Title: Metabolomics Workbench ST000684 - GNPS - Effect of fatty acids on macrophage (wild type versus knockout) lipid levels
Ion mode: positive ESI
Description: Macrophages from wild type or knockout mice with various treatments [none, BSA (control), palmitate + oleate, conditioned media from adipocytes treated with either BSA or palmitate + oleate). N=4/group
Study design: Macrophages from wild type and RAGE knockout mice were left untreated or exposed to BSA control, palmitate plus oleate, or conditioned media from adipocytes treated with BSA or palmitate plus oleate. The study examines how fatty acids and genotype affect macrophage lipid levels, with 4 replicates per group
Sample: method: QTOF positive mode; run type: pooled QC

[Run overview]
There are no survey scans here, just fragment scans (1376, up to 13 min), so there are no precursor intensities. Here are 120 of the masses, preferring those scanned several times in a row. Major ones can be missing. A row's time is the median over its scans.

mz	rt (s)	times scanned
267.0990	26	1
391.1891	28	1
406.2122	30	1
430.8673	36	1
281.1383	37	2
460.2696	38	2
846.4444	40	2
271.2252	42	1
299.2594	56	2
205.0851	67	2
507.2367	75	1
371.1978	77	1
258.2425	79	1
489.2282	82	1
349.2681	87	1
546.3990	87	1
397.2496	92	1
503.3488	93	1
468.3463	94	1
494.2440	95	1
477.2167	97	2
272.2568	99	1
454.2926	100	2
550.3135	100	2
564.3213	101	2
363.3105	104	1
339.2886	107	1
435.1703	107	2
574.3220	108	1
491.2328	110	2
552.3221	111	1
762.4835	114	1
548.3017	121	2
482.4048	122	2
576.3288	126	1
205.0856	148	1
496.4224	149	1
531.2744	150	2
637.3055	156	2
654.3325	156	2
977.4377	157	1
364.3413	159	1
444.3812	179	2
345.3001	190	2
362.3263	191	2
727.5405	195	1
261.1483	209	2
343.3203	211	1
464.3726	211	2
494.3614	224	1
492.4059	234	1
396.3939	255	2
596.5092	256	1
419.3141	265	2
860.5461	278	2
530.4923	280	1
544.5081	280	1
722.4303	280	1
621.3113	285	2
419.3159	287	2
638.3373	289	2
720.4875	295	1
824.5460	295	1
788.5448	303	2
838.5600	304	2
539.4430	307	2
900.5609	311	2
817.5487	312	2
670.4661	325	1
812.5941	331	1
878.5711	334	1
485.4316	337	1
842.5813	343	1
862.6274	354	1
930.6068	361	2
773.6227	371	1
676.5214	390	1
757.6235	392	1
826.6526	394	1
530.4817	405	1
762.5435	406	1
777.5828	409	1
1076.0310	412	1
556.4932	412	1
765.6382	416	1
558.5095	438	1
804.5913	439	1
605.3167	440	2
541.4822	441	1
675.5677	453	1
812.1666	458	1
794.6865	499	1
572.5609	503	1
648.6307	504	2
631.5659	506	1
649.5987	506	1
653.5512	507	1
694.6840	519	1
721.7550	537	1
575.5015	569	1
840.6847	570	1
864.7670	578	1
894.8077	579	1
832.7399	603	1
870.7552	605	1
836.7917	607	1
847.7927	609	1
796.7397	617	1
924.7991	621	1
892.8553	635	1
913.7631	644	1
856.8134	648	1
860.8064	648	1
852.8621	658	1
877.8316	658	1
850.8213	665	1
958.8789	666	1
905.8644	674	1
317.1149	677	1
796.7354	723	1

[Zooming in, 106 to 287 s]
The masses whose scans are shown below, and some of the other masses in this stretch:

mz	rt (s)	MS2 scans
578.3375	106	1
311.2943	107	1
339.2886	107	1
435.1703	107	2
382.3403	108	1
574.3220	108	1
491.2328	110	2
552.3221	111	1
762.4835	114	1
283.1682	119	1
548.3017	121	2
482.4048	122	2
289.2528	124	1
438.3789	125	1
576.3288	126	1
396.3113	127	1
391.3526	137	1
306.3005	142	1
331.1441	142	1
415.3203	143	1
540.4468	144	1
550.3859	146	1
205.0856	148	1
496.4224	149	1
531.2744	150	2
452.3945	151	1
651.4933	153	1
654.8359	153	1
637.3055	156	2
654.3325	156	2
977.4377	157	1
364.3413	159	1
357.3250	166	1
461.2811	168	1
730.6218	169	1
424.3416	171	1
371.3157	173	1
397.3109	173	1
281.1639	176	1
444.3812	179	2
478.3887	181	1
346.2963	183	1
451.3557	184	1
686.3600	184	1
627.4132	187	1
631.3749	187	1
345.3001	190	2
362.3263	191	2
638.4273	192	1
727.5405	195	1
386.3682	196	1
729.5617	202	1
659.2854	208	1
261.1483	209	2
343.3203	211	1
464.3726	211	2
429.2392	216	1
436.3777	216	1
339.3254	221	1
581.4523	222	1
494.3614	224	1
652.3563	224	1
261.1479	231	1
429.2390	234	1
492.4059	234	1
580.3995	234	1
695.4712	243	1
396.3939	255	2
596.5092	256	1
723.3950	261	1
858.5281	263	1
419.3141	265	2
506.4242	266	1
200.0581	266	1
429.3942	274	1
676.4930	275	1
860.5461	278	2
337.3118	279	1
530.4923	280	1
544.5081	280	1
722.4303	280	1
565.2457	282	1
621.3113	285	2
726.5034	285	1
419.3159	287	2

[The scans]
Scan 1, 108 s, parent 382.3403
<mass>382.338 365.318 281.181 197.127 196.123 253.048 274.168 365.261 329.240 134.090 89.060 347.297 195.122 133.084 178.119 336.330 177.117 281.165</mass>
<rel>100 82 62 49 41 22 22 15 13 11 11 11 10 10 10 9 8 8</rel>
By mass alone: 89.060 C4H9O2+.

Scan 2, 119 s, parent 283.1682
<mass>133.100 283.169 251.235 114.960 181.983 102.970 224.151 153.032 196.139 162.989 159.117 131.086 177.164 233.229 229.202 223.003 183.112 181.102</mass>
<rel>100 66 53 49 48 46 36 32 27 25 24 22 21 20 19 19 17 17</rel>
By mass alone: 159.117 C12H15+, 133.100 C10H13+.

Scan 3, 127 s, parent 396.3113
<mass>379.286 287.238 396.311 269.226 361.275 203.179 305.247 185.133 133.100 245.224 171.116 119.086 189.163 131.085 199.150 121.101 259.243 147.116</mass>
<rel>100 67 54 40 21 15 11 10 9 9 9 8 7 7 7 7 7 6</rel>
Composition C23H42NO4+; not identified further. Estimated probability 1.00. Likely class: Glycerolipids.
Peaks:
396.311: C23H42NO4+ precursor
379.286: C23H39O4+ loss of NH3
361.275: C23H37O3+ loss of H2O + NH3
305.247: C20H33O2+ loss of C3H9NO2
287.238: C20H31O+
269.226: C20H29+
259.243: C19H31+ loss of C4H11NO4
203.179: C15H23+ loss of C8H19NO4
189.163: C14H21+
171.116: C13H15+
147.116: C11H15+
133.100: C10H13+
131.085: C10H11+
121.101: C9H13+
119.086: C9H11+

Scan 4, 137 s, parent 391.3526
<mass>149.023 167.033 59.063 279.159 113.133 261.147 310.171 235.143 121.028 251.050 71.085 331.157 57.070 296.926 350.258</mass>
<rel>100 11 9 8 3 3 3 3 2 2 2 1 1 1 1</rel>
Composition C21H47N2O4+; not identified further. Another ion of the same compound would help confirm this.

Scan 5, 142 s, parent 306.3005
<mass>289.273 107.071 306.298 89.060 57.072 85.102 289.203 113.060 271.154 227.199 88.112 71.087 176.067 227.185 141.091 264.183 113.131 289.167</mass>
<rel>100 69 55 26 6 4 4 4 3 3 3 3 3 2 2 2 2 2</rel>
Likely formula C17H36O3 ([M+NH4]+, ion C17H40NO3+). Estimated probability 0.94. Likely class: Organooxygen compounds.
Peaks:
306.298: C17H40NO3+ precursor
289.273: C17H37O3+ loss of NH3
107.071: C4H11O3+ loss of C13H29N
Ranked candidates for C17H36O3 [M+NH4]+:
2-(2-tridecoxyethoxy)ethanol, CCCCCCCCCCCCCOCCOCCO: 0.44
2-[2-(11-methyldodecoxy)ethoxy]ethanol, CC(C)CCCCCCCCCCOCCOCCO: 0.03
none of these: 0.53

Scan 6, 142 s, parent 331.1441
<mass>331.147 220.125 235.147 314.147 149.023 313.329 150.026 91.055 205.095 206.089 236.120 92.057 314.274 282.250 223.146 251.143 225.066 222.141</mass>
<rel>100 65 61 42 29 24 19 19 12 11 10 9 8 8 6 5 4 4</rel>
By mass alone: 91.055 C7H7+.

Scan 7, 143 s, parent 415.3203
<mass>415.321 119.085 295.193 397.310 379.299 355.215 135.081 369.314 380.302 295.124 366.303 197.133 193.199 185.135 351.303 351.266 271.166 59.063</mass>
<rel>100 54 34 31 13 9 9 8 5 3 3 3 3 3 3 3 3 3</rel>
Composition C27H43O3+; not identified further. Estimated probability 0.99. Likely class: Steroids and steroid derivatives.
Peaks:
415.321: C27H43O3+ precursor
397.310: C27H41O2+ loss of H2O
379.299: C27H39O+ loss of 2 H2O
369.314: C26H41O+ loss of CH2O2
351.303: C26H39+ loss of CH2O2 + H2O
351.266: C25H35O+
197.133: C15H17+
135.081: C9H11O+
119.085: C9H11+
Ranked candidates for C27H46O5 [M+H-2H2O]+:
CCC1C(O)C2C(CC(O)C3(C)C(C(C)CC(C)C(=O)O)CCC23)C2(C)CCC(O)CC12: 0.15
none of these: 0.85

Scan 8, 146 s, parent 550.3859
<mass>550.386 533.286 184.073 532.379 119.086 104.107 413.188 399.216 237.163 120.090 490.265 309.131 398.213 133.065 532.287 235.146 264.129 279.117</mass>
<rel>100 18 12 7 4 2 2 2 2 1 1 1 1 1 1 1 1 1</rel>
Lipid: LPC 20:1 (C28H56NO7P, [M+H]+). The chain is known only by its carbons and double bonds.
Peaks:
550.386: C28H57NO7P+ precursor
237.163: C18H21+
184.073: C5H15NO4P+
133.065: C9H9O+
119.086: C9H11+
104.107: C5H14NO+

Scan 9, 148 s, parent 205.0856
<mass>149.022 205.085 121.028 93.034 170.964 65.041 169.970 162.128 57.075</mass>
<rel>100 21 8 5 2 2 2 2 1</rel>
Composition C12H13O3+; not identified further. Estimated probability 1.00. Likely class: Benzene and substituted derivatives.
Peaks:
205.085: C12H13O3+ precursor
149.022: C8H5O3+ loss of C4H8
121.028: C7H5O2+ loss of C5H8O
93.034: C6H5O+ loss of C6H8O2

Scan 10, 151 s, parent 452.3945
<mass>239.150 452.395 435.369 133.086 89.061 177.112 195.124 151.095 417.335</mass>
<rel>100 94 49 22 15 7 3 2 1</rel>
Likely formula C24H50O6 ([M+NH4]+, ion C24H54NO6+). Estimated probability 0.98. Likely class: Organooxygen compounds.
Peaks:
452.395: C24H54NO6+ precursor
435.369: C24H51O6+ loss of NH3
239.150: C10H23O6+
Ranked candidates for C24H50O6 [M+NH4]+:
CCCCCCCCCCCCCCOCCOCCOCCOCCOCCO: 0.43
CCCCCCCCCCCCC(C)OCCOCCOCCOCCOCCO (in silico): 0.05
none of these: 0.52

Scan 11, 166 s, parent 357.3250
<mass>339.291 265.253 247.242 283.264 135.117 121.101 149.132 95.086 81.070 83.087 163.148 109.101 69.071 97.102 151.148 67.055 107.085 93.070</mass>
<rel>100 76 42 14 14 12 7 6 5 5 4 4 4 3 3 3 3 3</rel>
By mass alone: 149.132 C11H17+, 135.117 C10H15+, 121.101 C9H13+, 95.086 C7H11+, 81.070 C6H9+.

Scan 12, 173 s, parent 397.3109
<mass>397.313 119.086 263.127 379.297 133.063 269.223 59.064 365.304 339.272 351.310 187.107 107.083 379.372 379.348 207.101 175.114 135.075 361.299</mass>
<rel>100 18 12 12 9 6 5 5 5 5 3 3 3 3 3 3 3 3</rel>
By mass alone: 119.086 C9H11+.

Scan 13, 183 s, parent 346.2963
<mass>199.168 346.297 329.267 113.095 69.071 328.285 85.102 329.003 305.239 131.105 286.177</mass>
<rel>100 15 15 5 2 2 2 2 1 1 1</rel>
Composition C19H40NO4+; not identified further. Estimated probability 1.00.
Peaks:
346.297: C19H40NO4+ precursor
329.267: C19H37O4+ loss of NH3
199.168: C12H23O2+ loss of C7H17NO2

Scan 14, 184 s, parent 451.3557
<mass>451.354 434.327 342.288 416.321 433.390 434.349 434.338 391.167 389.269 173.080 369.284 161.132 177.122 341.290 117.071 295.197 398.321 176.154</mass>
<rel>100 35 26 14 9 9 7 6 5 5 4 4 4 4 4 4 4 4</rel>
Mass differences fit NH3 to 434.327. By mass alone: 161.132 C12H17+.

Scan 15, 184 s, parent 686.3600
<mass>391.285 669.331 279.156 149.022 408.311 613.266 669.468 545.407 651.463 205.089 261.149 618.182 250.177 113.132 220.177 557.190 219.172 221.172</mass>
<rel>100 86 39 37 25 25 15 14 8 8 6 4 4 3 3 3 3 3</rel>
Mass differences fit NH3 to 669.331.

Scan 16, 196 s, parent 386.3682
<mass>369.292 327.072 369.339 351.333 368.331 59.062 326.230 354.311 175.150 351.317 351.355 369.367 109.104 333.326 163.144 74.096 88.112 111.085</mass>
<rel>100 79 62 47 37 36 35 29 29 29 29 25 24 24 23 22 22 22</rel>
By mass alone: 163.144 C7H19N2O2+, 88.112 C5H14N+, 74.096 C4H12N+.

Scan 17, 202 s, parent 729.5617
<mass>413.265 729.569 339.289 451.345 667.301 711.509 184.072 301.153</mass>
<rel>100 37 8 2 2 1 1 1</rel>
Ranked ion formulas (unconfirmed): C40H77N2O9+ 0.16.

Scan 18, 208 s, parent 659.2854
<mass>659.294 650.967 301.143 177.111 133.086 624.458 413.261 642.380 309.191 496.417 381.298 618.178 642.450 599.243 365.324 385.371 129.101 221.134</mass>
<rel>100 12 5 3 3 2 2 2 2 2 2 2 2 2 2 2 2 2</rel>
By mass alone: 133.086 C6H13O3+.

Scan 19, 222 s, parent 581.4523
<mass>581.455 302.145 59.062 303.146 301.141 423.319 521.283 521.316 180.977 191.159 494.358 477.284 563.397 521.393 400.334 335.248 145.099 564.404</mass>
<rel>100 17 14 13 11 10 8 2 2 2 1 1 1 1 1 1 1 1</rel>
Best ion formula, uncertain: C36H62NaO4+. Another ion of the same compound would help confirm this.

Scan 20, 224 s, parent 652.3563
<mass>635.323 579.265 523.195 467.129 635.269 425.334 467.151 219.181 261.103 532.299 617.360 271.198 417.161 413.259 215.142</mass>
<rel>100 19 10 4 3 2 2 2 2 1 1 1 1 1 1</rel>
Best ion formula, uncertain: C34H56NO7P2+. Estimated probability 0.57.
Peaks:
635.323: C34H53O7P2+ loss of NH3
579.265: C30H45O7P2+ loss of C4H11N

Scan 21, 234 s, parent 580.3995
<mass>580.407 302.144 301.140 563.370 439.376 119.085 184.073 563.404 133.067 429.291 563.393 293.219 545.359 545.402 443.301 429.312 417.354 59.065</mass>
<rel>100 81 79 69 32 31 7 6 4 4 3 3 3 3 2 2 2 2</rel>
Level 4: C29H59NO8P+.
Peaks:
563.370: C29H56O8P+ loss of NH3
439.376: C27H51O4+ loss of C2H8NO4P
301.140: C11H26O7P+
184.073: C5H15NO4P+
119.085: C9H11+

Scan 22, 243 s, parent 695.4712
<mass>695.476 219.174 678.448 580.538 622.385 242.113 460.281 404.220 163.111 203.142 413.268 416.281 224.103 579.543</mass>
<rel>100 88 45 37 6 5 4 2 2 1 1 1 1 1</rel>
Best ion formula, uncertain: C40H63N4O6+. Estimated probability 0.67.
Peaks:
695.476: C40H63N4O6+ precursor
678.448: C40H60N3O6+ loss of NH3
622.385: C36H52N3O6+ loss of C4H11N
460.281: C25H38N3O5+
242.113: C10H16N3O4+
219.174: C15H23O+

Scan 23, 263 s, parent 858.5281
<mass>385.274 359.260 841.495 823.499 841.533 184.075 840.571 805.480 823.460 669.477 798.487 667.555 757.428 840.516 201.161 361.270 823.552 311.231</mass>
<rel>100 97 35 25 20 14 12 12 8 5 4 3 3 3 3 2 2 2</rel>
Composition C48H77NO10P+; not identified further. Estimated probability 0.99. Likely class: Glycerophospholipids.
Peaks:
805.480: C48H70O8P+ loss of 2 H2O + NH3
385.274: C25H37O3+
359.260: C26H33N+•
184.075: C12H10NO+

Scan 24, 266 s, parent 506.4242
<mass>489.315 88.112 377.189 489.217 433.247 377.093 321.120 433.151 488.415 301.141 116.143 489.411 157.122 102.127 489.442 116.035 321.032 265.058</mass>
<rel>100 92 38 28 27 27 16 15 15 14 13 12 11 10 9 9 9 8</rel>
By mass alone: 157.122 C9H17O2+, 116.143 C7H18N+, 116.035 C4H6NO3+, 102.127 C6H16N+, 88.112 C5H14N+.

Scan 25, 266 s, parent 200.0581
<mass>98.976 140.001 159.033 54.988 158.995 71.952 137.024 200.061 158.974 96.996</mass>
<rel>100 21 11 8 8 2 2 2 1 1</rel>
Probably not a sample metabolite as such: calcium adduct ion, CaC7H14NO3+. Estimated probability 0.58.

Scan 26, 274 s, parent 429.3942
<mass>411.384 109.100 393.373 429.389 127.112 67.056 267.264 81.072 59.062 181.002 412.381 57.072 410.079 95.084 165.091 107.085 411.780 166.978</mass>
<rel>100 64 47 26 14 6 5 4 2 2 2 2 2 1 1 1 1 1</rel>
Likely formula C26H52O4 ([M+H]+, ion C26H53O4+). Estimated probability 1.00. Likely class: Fatty Acyls.
Peaks:
429.389: C26H53O4+ precursor
411.384: C26H51O3+ loss of H2O
393.373: C26H49O2+ loss of 2 H2O
127.112: C8H15O+
109.100: C8H13+

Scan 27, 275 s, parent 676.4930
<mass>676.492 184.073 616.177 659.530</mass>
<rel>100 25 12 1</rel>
Likely formula C36H70NO8P ([M+H]+, ion C36H71NO8P+). Estimated probability 0.90.
Peaks:
676.492: C36H71NO8P+ precursor
184.073: C5H15NO4P+

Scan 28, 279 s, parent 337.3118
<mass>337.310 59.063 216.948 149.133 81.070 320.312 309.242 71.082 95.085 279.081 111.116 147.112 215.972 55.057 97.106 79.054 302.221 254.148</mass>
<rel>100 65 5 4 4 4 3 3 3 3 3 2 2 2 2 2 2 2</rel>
By mass alone: 149.133 C11H17+, 81.070 C6H9+.

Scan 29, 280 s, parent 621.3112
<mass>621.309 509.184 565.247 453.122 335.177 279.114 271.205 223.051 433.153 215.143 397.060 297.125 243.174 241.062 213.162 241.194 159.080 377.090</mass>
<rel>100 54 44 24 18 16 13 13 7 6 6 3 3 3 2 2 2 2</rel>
Likely formula C33H50O7P2 ([M+H]+, ion C33H51O7P2+). Estimated probability 0.95. Likely class: Benzene and substituted derivatives.
Peaks:
621.309: C33H51O7P2+ precursor
565.247: C29H43O7P2+ loss of C4H8
509.184: C25H35O7P2+ loss of C8H16
453.122: C21H27O7P2+ loss of C12H24
433.153: C19H31O7P2+ loss of C14H20
397.060: C17H19O7P2+
335.177: C19H28O3P+
297.125: C15H22O4P+
279.114: C15H20O3P+
271.205: C19H27O+
243.174: C17H23O+
241.194: C18H25+
241.062: C11H14O4P+
223.051: C11H12O3P+
215.143: C15H19O+
213.162: C16H21+

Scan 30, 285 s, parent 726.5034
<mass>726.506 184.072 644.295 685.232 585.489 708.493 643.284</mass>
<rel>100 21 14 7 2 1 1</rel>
Formula only (level 4): ion C40H73NO8P+; adduct uncertain.
Peaks:
726.506: C40H73NO8P+ precursor
708.493: C40H71NO7P+ loss of H2O
585.489: C38H65O4+ loss of C2H8NO4P
184.072: C5H15NO4P+

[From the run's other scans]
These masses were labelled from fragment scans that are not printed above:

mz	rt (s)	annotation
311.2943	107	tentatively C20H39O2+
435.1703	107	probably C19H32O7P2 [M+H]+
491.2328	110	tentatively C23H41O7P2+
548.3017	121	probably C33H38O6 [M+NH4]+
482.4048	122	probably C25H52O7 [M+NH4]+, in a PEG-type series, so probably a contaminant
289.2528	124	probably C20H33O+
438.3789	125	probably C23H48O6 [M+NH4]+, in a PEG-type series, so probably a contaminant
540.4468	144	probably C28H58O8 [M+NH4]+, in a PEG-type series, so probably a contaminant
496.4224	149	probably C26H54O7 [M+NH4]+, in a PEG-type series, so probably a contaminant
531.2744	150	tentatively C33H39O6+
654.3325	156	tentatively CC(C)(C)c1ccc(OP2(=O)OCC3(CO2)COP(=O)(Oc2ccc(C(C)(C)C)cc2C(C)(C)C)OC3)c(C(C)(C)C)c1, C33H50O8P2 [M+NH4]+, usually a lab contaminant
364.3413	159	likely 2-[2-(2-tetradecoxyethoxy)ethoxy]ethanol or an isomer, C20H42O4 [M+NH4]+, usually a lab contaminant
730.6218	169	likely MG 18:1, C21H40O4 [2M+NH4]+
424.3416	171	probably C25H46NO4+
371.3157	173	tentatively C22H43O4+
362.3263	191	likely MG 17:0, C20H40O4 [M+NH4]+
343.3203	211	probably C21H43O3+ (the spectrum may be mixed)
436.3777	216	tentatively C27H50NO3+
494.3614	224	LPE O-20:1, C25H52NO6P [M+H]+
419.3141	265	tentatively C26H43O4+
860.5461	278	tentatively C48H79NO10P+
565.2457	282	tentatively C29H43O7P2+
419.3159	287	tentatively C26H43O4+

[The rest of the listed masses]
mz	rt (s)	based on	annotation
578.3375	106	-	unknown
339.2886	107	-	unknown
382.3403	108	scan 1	unknown
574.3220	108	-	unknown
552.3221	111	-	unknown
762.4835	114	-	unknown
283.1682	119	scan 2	unknown
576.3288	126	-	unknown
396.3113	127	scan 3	C23H42NO4+
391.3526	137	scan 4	probably C21H47N2O4+
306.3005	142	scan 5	probably C17H36O3 [M+NH4]+, in a PEG-type series, so probably a contaminant
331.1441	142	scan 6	unknown
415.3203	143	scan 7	C27H43O3+
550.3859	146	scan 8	LPC 20:1, C28H56NO7P [M+H]+
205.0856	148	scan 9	C12H13O3+
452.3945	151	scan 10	probably C24H50O6 [M+NH4]+, in a PEG-type series, so probably a contaminant
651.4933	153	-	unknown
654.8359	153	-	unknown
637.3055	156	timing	probably [M+H]+ of the molecule that gives 654.3325 (C33H50O8P2), usually a lab contaminant
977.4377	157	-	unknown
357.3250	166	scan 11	unknown
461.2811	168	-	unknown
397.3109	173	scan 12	unknown
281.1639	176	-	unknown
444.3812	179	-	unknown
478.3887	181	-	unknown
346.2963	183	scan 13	C19H40NO4+
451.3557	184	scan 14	unknown
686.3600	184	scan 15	unknown
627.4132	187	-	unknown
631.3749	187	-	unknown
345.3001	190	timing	probably [M+H]+ of the molecule that gives 362.3263 (likely MG 17:0)
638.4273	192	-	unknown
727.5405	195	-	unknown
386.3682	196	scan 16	unknown
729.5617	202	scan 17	unknown
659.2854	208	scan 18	unknown
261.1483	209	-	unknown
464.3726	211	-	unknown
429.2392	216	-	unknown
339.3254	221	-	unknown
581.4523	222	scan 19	tentatively C36H62NaO4+
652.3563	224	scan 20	tentatively C34H56NO7P2+
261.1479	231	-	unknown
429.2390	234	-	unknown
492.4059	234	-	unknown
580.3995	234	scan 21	C29H59NO8P+
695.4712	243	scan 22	tentatively C40H63N4O6+
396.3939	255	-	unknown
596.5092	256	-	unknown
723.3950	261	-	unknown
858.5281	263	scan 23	C48H77NO10P+
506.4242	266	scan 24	unknown
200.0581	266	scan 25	probably a calcium adduct ion
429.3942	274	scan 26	probably C26H52O4 [M+H]+
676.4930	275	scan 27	probably C36H70NO8P [M+H]+
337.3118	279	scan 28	unknown
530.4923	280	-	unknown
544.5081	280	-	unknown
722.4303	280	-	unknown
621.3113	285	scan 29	probably C33H50O7P2 [M+H]+
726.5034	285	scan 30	C40H73NO8P+

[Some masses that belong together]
- At 156 s, 2 masses probably come from one molecule, tentatively CC(C)(C)c1ccc(OP2(=O)OCC3(CO2)COP(=O)(Oc2ccc(C(C)(C)C)cc2C(C)(C)C)OC3)c(C(C)(C)C)c1 (C33H50O8P2), usually a lab contaminant: 654.3325 [M+NH4]+ and 637.3055 [M+H]+.
- At 191 s, 2 masses probably come from one molecule, likely MG 17:0 (C20H40O4): 362.3263 [M+NH4]+ and 345.3001 [M+H]+.